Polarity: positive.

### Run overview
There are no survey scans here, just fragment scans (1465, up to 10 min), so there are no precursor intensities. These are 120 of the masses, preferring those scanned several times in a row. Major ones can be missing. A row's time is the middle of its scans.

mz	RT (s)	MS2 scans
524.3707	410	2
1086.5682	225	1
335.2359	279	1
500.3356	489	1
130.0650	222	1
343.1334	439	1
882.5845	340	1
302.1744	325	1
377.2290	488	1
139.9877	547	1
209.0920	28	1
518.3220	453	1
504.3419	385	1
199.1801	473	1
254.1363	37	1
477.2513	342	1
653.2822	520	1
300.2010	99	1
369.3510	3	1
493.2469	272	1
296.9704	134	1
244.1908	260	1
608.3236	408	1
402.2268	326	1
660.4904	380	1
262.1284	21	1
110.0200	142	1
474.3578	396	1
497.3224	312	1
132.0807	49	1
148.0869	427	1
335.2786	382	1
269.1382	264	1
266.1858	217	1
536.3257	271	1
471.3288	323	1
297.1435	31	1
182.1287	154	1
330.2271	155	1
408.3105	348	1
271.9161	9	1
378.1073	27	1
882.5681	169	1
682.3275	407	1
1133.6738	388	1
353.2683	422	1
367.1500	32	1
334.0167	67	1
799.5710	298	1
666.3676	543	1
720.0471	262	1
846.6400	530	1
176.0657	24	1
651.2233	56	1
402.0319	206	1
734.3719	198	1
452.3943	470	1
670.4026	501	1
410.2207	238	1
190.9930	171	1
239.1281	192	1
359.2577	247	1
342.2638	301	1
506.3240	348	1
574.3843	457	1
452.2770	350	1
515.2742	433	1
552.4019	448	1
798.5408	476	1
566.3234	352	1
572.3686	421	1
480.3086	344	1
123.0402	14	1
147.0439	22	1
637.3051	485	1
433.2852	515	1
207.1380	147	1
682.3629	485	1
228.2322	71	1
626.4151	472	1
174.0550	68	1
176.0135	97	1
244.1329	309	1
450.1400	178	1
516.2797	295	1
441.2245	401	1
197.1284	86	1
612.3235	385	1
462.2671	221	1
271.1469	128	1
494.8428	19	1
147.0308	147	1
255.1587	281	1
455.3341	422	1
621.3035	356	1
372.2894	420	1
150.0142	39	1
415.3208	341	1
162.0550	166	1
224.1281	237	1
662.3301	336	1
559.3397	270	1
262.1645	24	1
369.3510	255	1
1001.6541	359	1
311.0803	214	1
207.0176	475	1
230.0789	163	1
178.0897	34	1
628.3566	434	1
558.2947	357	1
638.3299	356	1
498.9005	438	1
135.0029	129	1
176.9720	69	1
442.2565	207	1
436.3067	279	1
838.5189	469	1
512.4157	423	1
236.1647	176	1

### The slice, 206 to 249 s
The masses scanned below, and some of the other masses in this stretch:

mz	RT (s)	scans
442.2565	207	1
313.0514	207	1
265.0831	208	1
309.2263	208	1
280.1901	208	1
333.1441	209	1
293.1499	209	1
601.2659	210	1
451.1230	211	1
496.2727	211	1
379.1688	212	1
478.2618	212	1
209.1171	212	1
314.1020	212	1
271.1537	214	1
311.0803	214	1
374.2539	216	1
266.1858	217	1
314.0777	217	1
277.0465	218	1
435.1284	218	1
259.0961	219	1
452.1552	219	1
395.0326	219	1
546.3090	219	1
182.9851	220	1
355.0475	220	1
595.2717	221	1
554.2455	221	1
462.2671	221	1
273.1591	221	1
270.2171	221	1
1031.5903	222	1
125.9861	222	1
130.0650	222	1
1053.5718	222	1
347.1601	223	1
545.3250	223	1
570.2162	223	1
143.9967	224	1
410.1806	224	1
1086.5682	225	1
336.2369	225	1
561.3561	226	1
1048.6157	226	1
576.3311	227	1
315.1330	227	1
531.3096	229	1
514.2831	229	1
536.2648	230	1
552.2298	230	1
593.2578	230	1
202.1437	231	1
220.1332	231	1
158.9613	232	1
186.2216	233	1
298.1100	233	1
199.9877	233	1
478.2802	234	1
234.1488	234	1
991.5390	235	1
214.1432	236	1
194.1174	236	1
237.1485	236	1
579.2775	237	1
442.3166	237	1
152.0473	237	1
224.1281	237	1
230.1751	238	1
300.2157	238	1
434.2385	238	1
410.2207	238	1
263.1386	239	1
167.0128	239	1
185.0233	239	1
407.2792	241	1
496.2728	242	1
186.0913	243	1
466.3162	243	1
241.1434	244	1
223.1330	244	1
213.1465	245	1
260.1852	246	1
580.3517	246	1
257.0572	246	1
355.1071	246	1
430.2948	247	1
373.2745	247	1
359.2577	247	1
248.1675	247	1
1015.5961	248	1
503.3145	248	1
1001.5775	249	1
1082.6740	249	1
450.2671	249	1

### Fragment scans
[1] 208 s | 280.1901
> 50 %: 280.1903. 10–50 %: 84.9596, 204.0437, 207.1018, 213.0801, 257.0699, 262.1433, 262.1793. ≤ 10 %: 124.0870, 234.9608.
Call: Best ion formula, uncertain: C16H26NO3+.

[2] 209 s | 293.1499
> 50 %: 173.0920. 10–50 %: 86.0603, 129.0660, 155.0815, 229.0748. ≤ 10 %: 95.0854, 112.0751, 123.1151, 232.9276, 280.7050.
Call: Fragments with one fitting formula: 173.0920 C7H13N2O3+, 155.0815 C7H11N2O2+, 129.0660 C5H9N2O2+, 86.0603 C4H8NO+. Tentative formulas, best first: C15H21N2O4+, score 0.44. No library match.

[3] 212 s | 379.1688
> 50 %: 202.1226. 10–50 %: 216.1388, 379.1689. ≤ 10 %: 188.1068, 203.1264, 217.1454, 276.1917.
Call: Tentative formulas, best first: C19H27N2O4S+, score 0.23. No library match.

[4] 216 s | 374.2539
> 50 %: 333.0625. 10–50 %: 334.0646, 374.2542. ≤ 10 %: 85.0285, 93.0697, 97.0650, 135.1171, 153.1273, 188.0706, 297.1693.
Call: Fragments with one fitting formula: 153.1273 C10H17O+, 135.1171 C10H15+, 85.0285 C4H5O2+. No confident formula. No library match.

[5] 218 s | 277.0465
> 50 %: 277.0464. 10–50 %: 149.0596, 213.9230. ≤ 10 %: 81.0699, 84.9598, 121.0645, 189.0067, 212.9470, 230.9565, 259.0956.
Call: Reads as inorganic or metal-containing ion. This scan alone may not settle the call.

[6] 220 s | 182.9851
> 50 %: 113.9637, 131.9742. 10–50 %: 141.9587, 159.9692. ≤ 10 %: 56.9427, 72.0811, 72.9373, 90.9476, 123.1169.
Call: Reads as inorganic or metal-containing ion.

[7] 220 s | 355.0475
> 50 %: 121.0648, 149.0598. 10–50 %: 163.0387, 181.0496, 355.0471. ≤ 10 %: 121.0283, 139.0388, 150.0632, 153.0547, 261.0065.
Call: Tentative formulas, best first: C15H15O8S+, score 0.84; C18H12ClN2O4+, score 0.09. Top candidate: [M+H]+ of C15H14O8S. If C15H15O8S+: peaks explained: 261.0065 C9H9O7S+, 181.0496 C9H9O4+, 163.0387 C9H7O3+, 153.0547 C8H9O3+, 149.0598 C9H9O2+, 139.0388 C7H7O3+, 121.0648 C8H9O+, 121.0283 C7H5O2+. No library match.

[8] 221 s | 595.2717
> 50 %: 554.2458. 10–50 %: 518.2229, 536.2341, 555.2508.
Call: Best ion formula, uncertain: C26H47N2O9S2+. Another ion of the same compound would help confirm this.
Peaks: 518.2229: C24H40NO7S2+ loss of C2H7NO2; 536.2341: C24H42NO8S2+ loss of C2H5NO; 554.2458: C24H44NO9S2+ loss of C2H3N

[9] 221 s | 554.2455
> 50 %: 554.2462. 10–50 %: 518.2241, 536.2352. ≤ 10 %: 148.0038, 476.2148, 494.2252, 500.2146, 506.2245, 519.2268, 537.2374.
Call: Mass differences fit H2O to 536.2352, 2 H2O to 518.2241, 3 H2O to 500.2146. No confident formula. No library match.

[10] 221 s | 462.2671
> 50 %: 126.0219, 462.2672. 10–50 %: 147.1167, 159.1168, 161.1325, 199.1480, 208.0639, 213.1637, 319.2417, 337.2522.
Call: Best ion formula, uncertain: C26H40NO4S+. May be an in-source fragment.
Peaks: 126.0219: C2H8NO3S+; 147.1167: C11H15+; 159.1168: C12H15+; 161.1325: C12H17+; 199.1480: C15H19+; 208.0639: C7H14NO4S+; 213.1637: C16H21+; 319.2417: C24H31+; 337.2522: C24H33O+; 462.2672: C26H40NO4S+ precursor

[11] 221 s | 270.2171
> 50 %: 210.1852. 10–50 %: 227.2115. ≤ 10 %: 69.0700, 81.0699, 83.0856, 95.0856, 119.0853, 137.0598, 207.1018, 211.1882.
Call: Ion C14H28N3O2+, likely [M+H]+ of C14H27N3O2; structure open.
Peaks: 81.0699: C6H9+; 95.0856: C7H11+; 137.0598: C8H9O2+; 210.1852: C13H24NO+ loss of CH4N2O; 227.2115: C13H27N2O+ loss of HNCO

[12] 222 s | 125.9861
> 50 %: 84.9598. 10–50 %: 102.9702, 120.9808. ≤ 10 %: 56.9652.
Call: Likely calcium adduct ion: CaC3H4NO2+.

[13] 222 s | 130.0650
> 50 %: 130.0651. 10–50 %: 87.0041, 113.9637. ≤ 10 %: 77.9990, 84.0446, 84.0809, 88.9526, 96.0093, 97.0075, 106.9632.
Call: Best ion formula, uncertain: C9H8N+. May be an in-source fragment.

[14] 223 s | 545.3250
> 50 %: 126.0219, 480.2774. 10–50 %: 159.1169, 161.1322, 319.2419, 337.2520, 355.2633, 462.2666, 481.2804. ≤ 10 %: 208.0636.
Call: Best ion formula, uncertain: C27H49N2O7S+.
Peaks: 126.0219: C2H8NO3S+; 159.1169: C12H15+; 161.1322: C12H17+; 208.0636: C7H14NO4S+; 355.2633: C24H35O2+; 462.2666: C26H40NO4S+; 480.2774: C26H42NO5S+

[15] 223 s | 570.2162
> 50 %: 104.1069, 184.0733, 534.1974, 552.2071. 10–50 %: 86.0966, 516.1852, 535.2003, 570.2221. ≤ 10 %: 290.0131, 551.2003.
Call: Mass differences fit H2O to 552.2071, 3 H2O to 516.1852. Fragments with one fitting formula: 104.1069 C5H14NO+, 86.0966 C5H12N+. Often a marker: 104.1069 (choline); isomers are possible. No confident formula. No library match.

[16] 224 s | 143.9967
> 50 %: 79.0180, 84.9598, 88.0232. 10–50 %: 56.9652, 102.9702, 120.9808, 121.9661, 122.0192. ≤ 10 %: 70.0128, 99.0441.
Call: Reads as inorganic or metal-containing ion. This scan alone may not settle the call.

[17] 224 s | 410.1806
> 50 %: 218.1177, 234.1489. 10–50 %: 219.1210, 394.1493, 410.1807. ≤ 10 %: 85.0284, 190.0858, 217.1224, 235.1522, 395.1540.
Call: Ion C20H28NO8+, likely [M+H]+ of C20H27NO8; structure open.
Peaks: 85.0284: C4H5O2+; 190.0858: C11H12NO2+; 217.1224: C14H17O2+; 218.1177: C13H16NO2+; 234.1489: C14H20NO2+; 394.1493: C19H24NO8+ loss of CH4; 410.1807: C20H28NO8+ precursor

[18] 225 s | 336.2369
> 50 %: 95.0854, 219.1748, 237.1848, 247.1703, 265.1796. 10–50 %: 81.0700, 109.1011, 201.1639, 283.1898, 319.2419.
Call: Ion C16H34NO6+, likely [M+NH4]+ of C16H30O6; structure open.
Peaks: 81.0700: C6H9+; 95.0854: C7H11+; 109.1011: C8H13+; 201.1639: C15H21+; 219.1748: C15H23O+; 237.1848: C15H25O2+; 265.1796: C16H25O3+; 283.1898: C16H27O4+ loss of 2 H2O + NH3
Ranked candidates for C16H30O6 [M+NH4]+: 7,8-dihydroxyhexadecanedioic acid, O=C(O)CCCCCCCC(O)C(O)CCCCCC(=O)O: 0.14; not listed: 0.86

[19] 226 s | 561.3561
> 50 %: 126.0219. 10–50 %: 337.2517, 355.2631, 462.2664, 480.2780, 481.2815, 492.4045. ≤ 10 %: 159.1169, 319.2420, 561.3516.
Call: Best ion formula, uncertain: C28H53N2O7S+.
Peaks: 126.0219: C2H8NO3S+; 159.1169: C12H15+; 319.2420: C16H35N2O2S+; 337.2517: C16H37N2O3S+; 462.2664: C26H40NO4S+; 480.2780: C26H42NO5S+; 561.3516: C28H53N2O7S+ precursor
Ranked candidates for C28H49NO7S [M+NH4]+: CCC1C(O)C2C3CCC(C(C)CCC(=O)NCCS(=O)(=O)O)C3(C)CC(O)C2C2(C)CCC(O)CC12: 0.10; COC1(OC)CCC2(C)C(CC(O)C3C2CCC2(C)C(C(C)CCC(=O)NCCS(=O)(=O)O)CCC32)C1 (in silico): 0.06; not listed: 0.84

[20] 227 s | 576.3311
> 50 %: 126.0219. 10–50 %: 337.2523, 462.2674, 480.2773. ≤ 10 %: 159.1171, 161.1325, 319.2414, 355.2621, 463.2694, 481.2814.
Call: Fragments with one fitting formula: 161.1325 C12H17+, 159.1171 C12H15+. No confident formula. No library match.

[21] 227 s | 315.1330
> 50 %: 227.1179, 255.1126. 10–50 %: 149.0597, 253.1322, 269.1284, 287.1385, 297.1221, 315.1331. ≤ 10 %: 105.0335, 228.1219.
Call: Ion C17H19N2O4+, likely [M+H]+ of C17H18N2O4; structure open.
Peaks: 105.0335: C7H5O+; 149.0597: C9H9O2+; 227.1179: C14H15N2O+ loss of C3H4O3; 255.1126: C15H15N2O2+ loss of C2H4O2; 269.1284: C16H17N2O2+ loss of CH2O2; 287.1385: C16H19N2O3+ loss of CO; 315.1331: C17H19N2O4+ precursor
Ranked candidates for C17H18N2O4 [M+H]+: C=CC1=C(C)C(=O)NC1=Cc1[nH]c(C=O)c(CCC(=O)O)c1C: 0.20; C=CC1=C(C)C(=Cc2[nH]c(C=O)c(CCC(=O)O)c2C)NC1=O: 0.09; not listed: 0.71

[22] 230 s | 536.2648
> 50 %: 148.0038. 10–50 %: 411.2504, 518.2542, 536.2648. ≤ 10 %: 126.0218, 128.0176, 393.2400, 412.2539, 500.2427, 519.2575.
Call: [M+Na]+ of C26H43NO7S; a weak lead is CC(CCC(=O)NCCS(=O)(=O)O)C1CCC2C3C(O)CC4CC(O)CCC4(C)C3CC(=O)C12C or something close to it.
Peaks: 411.2504: C24H36NaO4+; 518.2542: C26H41NNaO6S+ loss of H2O; 536.2648: C26H43NNaO7S+ precursor

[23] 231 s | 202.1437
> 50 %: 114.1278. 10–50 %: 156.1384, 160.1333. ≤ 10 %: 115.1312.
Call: [M+H]+ of C10H19NO3, probably N-Acetylaminooctanoic acid, CCCCCCC(NC(C)=O)C(=O)O. Class: Carboxylic acids and derivatives.
Peaks: 114.1278: C7H16N+ loss of C3H4O3; 156.1384: C9H18NO+ loss of CH2O2; 160.1333: C8H18NO2+ loss of C2H2O
Ranked candidates for C10H19NO3 [M+H]+: N-Acetylaminooctanoic acid, CCCCCCC(NC(C)=O)C(=O)O: 0.73; not listed: 0.27

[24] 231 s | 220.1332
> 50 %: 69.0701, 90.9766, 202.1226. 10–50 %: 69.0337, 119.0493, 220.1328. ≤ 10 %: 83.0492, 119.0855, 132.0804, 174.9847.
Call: Ion C13H18NO2+, likely [M+H]+ of C13H17NO2; structure open.
Peaks: 69.0337: C4H5O+; 69.0701: C5H9+; 119.0493: C8H7O+; 202.1226: C13H16NO+ loss of H2O; 220.1328: C13H18NO2+ precursor

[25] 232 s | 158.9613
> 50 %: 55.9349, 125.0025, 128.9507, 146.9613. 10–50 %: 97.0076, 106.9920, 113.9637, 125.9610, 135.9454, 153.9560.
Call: Reads as salt cluster ion.

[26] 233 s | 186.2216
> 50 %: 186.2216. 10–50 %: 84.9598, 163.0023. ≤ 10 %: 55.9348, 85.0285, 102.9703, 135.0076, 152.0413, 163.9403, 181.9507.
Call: Best ion formula, uncertain: C12H28N+. This spectrum alone may not be enough to confirm it.

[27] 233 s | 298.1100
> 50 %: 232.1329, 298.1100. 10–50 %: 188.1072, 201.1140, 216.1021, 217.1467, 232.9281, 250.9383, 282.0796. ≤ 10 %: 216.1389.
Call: Likely calcium adduct ion: CaC8H24N3O4S+.

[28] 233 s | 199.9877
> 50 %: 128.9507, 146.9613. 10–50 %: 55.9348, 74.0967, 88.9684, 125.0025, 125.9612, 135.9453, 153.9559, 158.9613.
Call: Reads as inorganic or metal-containing ion.

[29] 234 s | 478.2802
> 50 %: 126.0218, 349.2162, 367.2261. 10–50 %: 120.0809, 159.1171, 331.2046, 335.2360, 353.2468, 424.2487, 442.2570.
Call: Ion C26H40NO7+, likely [M+H]+ of C26H39NO7; structure open. This scan alone may not settle the call.
Peaks: 120.0809: C8H10N+; 159.1171: C12H15+; 331.2046: C24H27O+; 335.2360: C24H31O+; 349.2162: C24H29O2+; 353.2468: C24H33O2+; 367.2261: C24H31O3+; 424.2487: C26H34NO4+ loss of 3 H2O

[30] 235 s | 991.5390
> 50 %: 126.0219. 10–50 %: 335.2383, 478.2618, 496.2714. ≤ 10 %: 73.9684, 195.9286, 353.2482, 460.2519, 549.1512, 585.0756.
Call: Best ion formula, uncertain: C52H83N2O12S2+. This scan alone may not settle the call.
Peaks: 126.0219: C2H8NO3S+; 460.2519: C26H38NO4S+; 478.2618: C26H40NO5S+

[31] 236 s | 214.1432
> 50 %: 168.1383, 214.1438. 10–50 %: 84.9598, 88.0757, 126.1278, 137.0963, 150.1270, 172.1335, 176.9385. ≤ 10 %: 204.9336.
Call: Ion C11H20NO3+, likely [M+H]+ of C11H19NO3; structure open.
Peaks: 88.0757: C4H10NO+; 126.1278: C8H16N+ loss of C3H4O3; 137.0963: C9H13O+ loss of C2H7NO2; 150.1270: C10H16N+ loss of CH2O2 + H2O; 168.1383: C10H18NO+ loss of CH2O2; 172.1335: C9H18NO2+ loss of C2H2O; 214.1438: C11H20NO3+ precursor
Ranked candidates for C11H19NO3 [M+H]+: 4-methyl-2-[[(Z)-4-oxopent-2-en-2-yl]amino]pentanoic acid, CC(=O)C=C(C)NC(CC(C)C)C(=O)O: 0.18; CCC(C)C(NC(C)=CC(C)=O)C(=O)O (in silico): 0.03; not listed: 0.79

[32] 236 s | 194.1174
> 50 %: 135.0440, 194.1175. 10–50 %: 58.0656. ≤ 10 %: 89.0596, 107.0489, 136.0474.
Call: [M]+ of C11H16NO2; best candidate, uncertain: (4-carboxyphenyl)methyl-trimethylazanium, C[N+](C)(C)Cc1ccc(C(=O)O)cc1.
Peaks: 58.0656: C3H8N+; 107.0489: C7H7O+ loss of C4H9NO; 135.0440: C8H7O2+ loss of C3H9N; 194.1175: C11H16NO2+ precursor
Ranked candidates for C11H16NO2 [M]+: (4-carboxyphenyl)methyl-trimethylazanium, C[N+](C)(C)Cc1ccc(C(=O)O)cc1: 0.58; (3-carboxyphenyl)methyl-trimethylazanium, C[N+](C)(C)Cc1cccc(C(=O)O)c1: 0.06; not listed: 0.36

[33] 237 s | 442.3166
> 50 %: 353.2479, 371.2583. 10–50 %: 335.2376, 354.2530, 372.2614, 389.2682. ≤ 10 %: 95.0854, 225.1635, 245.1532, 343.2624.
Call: [M+NH4]+ of C24H40O6; best candidate, uncertain: CC(CCC(=O)O)C1CCC2C3C(O)C(O)C4CC(O)CCC4(C)C3CC(O)C12C.
Peaks: 95.0854: C7H11+; 225.1635: C17H21+; 343.2624: C23H35O2+; 353.2479: C24H33O2+; 371.2583: C24H35O3+; 389.2682: C24H37O4+ loss of 2 H2O + NH3
Ranked candidates for C24H40O6 [M+NH4]+: CC(CCC(=O)O)C1CCC2C3C(O)C(O)C4CC(O)CCC4(C)C3CC(O)C12C: 0.67; CC(CCC(=O)O)C1CCC2C3C(O)CC4(O)CC(O)CCC4(C)C3CC(O)C12C: 0.04; 2b-Hydroxycholate, CC(CCC(=O)O)C1CCC2C3C(O)CC4CC(O)C(O)CC4(C)C3CC(O)C12C: 0.03; not listed: 0.26

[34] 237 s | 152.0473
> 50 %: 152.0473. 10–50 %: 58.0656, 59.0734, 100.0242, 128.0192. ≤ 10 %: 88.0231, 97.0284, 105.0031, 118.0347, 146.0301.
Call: Composition C6H11KNO+; not identified further. Another ion of the same compound would help confirm this.

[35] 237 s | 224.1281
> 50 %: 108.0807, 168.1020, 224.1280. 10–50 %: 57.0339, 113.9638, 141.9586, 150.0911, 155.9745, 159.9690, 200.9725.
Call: Best ion formula, uncertain: C12H18NO3+.
Peaks: 57.0339: C3H5O+; 108.0807: C7H10N+; 150.0911: C9H12NO+ loss of C3H6O2; 168.1020: C9H14NO2+ loss of C3H4O; 224.1280: C12H18NO3+ precursor

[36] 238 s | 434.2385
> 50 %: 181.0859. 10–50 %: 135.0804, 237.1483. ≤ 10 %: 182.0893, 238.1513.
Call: Ion C20H36NO9+, likely [M+NH4]+ of C20H32O9; structure open.
Peaks: 135.0804: C9H11O+; 181.0859: C10H13O3+; 237.1483: C14H21O3+

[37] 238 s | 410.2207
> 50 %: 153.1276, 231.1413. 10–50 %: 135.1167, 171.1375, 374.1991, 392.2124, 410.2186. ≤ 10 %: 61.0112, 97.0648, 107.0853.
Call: Ion C18H36NO7S+, likely [M+H]+ of C18H35NO7S; structure open.
Peaks: 61.0112: C2H5S+; 97.0648: C6H9O+; 107.0853: C8H11+; 135.1167: C10H15+; 153.1276: C10H17O+; 171.1375: C10H19O2+; 231.1413: C12H23O2S+; 374.1991: C18H32NO5S+ loss of 2 H2O; 410.2186: C18H36NO7S+ precursor

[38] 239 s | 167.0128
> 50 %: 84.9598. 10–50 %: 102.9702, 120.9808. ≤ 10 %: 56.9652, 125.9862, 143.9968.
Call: Reads as inorganic or metal-containing ion.

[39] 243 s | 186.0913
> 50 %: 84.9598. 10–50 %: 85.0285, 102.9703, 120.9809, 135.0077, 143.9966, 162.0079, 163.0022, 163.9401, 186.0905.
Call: Best ion formula, uncertain: C12H12NO+. This spectrum alone may not be enough to confirm it. Much of the strong signal is not assigned to this ion.

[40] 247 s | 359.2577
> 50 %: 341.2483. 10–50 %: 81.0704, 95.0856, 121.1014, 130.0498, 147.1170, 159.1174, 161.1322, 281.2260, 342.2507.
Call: Ion C23H35O3+, likely [M+H]+ of C23H34O3; structure open.
Peaks: 81.0704: C6H9+; 95.0856: C7H11+; 121.1014: C9H13+; 147.1170: C11H15+; 159.1174: C12H15+; 161.1322: C12H17+; 281.2260: C21H29+ loss of C2H6O3; 341.2483: C23H33O2+ loss of H2O
Ranked candidates for C23H34O3 [M+H]+: CC12CCC(O)CC1=CCC1C2CCC2(C)C(C3COC(=O)C3)CCC12: 0.35; CC12CCC(O)CC1=CCC1C2CCC2(C)C(C3CCC(=O)O3)CCC12: 0.11; Pregnenolone acetate, CC(=O)OC1CCC2(C)C(=CCC3C2CCC2(C)C(C(C)=O)CCC32)C1: 0.06; CC(=CC1CCC2C3CC=C4CC(O)CCC4(C)C3CCC12C)C(=O)O: 0.04; CC1(C)C(=O)CCC2(C)C1=CCC1C2CCC2(C)C(CC(=O)O)CCC12: 0.04; not listed: 0.40

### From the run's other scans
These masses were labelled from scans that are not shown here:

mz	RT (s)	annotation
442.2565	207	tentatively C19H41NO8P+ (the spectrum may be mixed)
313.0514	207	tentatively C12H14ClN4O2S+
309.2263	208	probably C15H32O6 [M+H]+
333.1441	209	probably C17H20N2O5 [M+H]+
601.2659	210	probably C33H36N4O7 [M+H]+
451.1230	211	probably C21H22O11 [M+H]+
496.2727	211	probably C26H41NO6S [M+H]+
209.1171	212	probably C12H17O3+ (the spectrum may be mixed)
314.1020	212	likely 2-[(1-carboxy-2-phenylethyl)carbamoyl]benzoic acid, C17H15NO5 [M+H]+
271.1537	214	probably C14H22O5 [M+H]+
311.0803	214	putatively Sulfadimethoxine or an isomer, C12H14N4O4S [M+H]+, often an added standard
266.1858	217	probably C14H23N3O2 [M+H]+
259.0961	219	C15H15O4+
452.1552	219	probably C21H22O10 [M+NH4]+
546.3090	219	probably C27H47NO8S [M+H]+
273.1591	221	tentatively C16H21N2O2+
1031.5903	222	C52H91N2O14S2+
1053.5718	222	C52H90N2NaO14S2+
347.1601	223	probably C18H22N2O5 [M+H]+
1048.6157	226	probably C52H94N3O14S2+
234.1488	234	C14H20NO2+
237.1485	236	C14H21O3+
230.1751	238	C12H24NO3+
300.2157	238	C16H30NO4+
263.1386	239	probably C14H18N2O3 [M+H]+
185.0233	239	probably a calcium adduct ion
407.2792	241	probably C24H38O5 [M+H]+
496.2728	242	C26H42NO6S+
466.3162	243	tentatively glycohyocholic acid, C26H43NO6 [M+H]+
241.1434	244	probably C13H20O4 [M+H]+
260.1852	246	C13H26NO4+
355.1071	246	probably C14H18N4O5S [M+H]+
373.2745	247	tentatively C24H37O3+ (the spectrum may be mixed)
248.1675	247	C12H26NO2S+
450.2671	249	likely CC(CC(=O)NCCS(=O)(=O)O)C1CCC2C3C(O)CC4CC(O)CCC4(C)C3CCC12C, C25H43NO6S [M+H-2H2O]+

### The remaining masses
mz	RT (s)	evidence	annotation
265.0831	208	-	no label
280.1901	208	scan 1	tentatively C16H26NO3+
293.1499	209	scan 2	no label
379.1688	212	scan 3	no label
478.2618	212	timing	probably [M+H-H2O]+ of the molecule that gives 496.2727 (C26H41NO6S)
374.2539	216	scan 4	no label
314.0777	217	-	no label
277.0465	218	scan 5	probably an inorganic or metal-containing ion
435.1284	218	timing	probably [M+H]+ of the molecule that gives 452.1552 (C21H22O10)
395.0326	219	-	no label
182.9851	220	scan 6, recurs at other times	probably an inorganic or metal-containing ion (perhaps background, or a peak's tail)
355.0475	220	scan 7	no label
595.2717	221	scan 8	tentatively C26H47N2O9S2+
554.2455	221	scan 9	no label
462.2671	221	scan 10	tentatively C26H40NO4S+
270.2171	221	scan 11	probably C14H27N3O2 [M+H]+
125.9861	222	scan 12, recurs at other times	probably a calcium adduct ion (perhaps background, or a peak's tail)
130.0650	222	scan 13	tentatively C9H8N+
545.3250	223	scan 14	tentatively C27H49N2O7S+
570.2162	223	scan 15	no label
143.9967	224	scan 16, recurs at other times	probably an inorganic or metal-containing ion (perhaps background, or a peak's tail)
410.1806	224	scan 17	probably C20H27NO8 [M+H]+
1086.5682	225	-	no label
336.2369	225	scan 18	probably C16H30O6 [M+NH4]+
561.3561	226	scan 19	tentatively C28H53N2O7S+
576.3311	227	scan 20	no label
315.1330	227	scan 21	probably C17H18N2O4 [M+H]+
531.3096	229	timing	probably [M+NH4]+ of the molecule that gives 536.2648 (C26H43NO7S)
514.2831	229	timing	probably [M+H]+ of the molecule that gives 536.2648 (C26H43NO7S)
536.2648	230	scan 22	tentatively CC(CCC(=O)NCCS(=O)(=O)O)C1CCC2C3C(O)CC4CC(O)CCC4(C)C3CC(=O)C12C or an isomer, C26H43NO7S [M+Na]+
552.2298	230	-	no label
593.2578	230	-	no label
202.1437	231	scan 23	likely N-Acetylaminooctanoic acid, C10H19NO3 [M+H]+
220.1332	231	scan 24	probably C13H17NO2 [M+H]+
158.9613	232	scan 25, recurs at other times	probably a salt cluster ion (perhaps background, or a peak's tail)
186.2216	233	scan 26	tentatively C12H28N+
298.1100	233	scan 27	probably a calcium adduct ion
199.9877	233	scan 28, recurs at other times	probably an inorganic or metal-containing ion (perhaps background, or a peak's tail)
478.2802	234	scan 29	probably C26H39NO7 [M+H]+
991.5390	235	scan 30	tentatively C52H83N2O12S2+
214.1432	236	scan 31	probably C11H19NO3 [M+H]+
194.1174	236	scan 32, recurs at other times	tentatively (4-carboxyphenyl)methyl-trimethylazanium, C11H16NO2 [M]+, usually a lab contaminant (perhaps background, or a peak's tail)
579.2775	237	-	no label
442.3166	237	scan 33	tentatively CC(CCC(=O)O)C1CCC2C3C(O)C(O)C4CC(O)CCC4(C)C3CC(O)C12C, C24H40O6 [M+NH4]+
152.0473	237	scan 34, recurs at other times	probably C6H11KNO+ (perhaps background, or a peak's tail)
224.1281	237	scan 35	tentatively C12H18NO3+
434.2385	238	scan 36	probably C20H32O9 [M+NH4]+
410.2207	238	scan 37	probably C18H35NO7S [M+H]+
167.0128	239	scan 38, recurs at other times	probably an inorganic or metal-containing ion (perhaps background, or a peak's tail)
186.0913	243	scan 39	tentatively C12H12NO+ (the spectrum may be mixed)
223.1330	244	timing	probably [M+H-H2O]+ of the molecule that gives 241.1434 (C13H20O4)
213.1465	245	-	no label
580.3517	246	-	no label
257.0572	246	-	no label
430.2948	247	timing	probably [M+H-2H2O]+ of the molecule that gives 466.3162 (tentatively glycohyocholic acid)
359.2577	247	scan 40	probably C23H34O3 [M+H]+
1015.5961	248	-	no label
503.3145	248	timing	probably [M+NH4]+ of the molecule that gives 450.2671 (C25H43NO6S)
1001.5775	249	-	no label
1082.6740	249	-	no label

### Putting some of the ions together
- At 211 s, 2 masses probably come from one molecule, C26H41NO6S: 496.2727 [M+H]+ and 478.2618 [M+H-H2O]+.
- At 219 s, 2 masses probably come from one molecule, C21H22O10: 452.1552 [M+NH4]+ and 435.1284 [M+H]+.
- At 230 s, 3 masses probably come from one molecule, tentatively CC(CCC(=O)NCCS(=O)(=O)O)C1CCC2C3C(O)CC4CC(O)CCC4(C)C3CC(=O)C12C or an isomer (C26H43NO7S): 536.2648 [M+Na]+, 514.2831 [M+H]+ and 531.3096 [M+NH4]+.
- At 243 s, 2 masses probably come from one molecule, tentatively glycohyocholic acid (C26H43NO6): 466.3162 [M+H]+ and 430.2948 [M+H-2H2O]+.
- At 244 s, 2 masses probably come from one molecule, C13H20O4: 241.1434 [M+H]+ and 223.1330 [M+H-H2O]+.
- At 249 s, 2 masses probably come from one molecule, likely CC(CC(=O)NCCS(=O)(=O)O)C1CCC2C3C(O)CC4CC(O)CCC4(C)C3CCC12C (C25H43NO6S): 450.2671 [M+H-2H2O]+ and 503.3145 [M+NH4]+.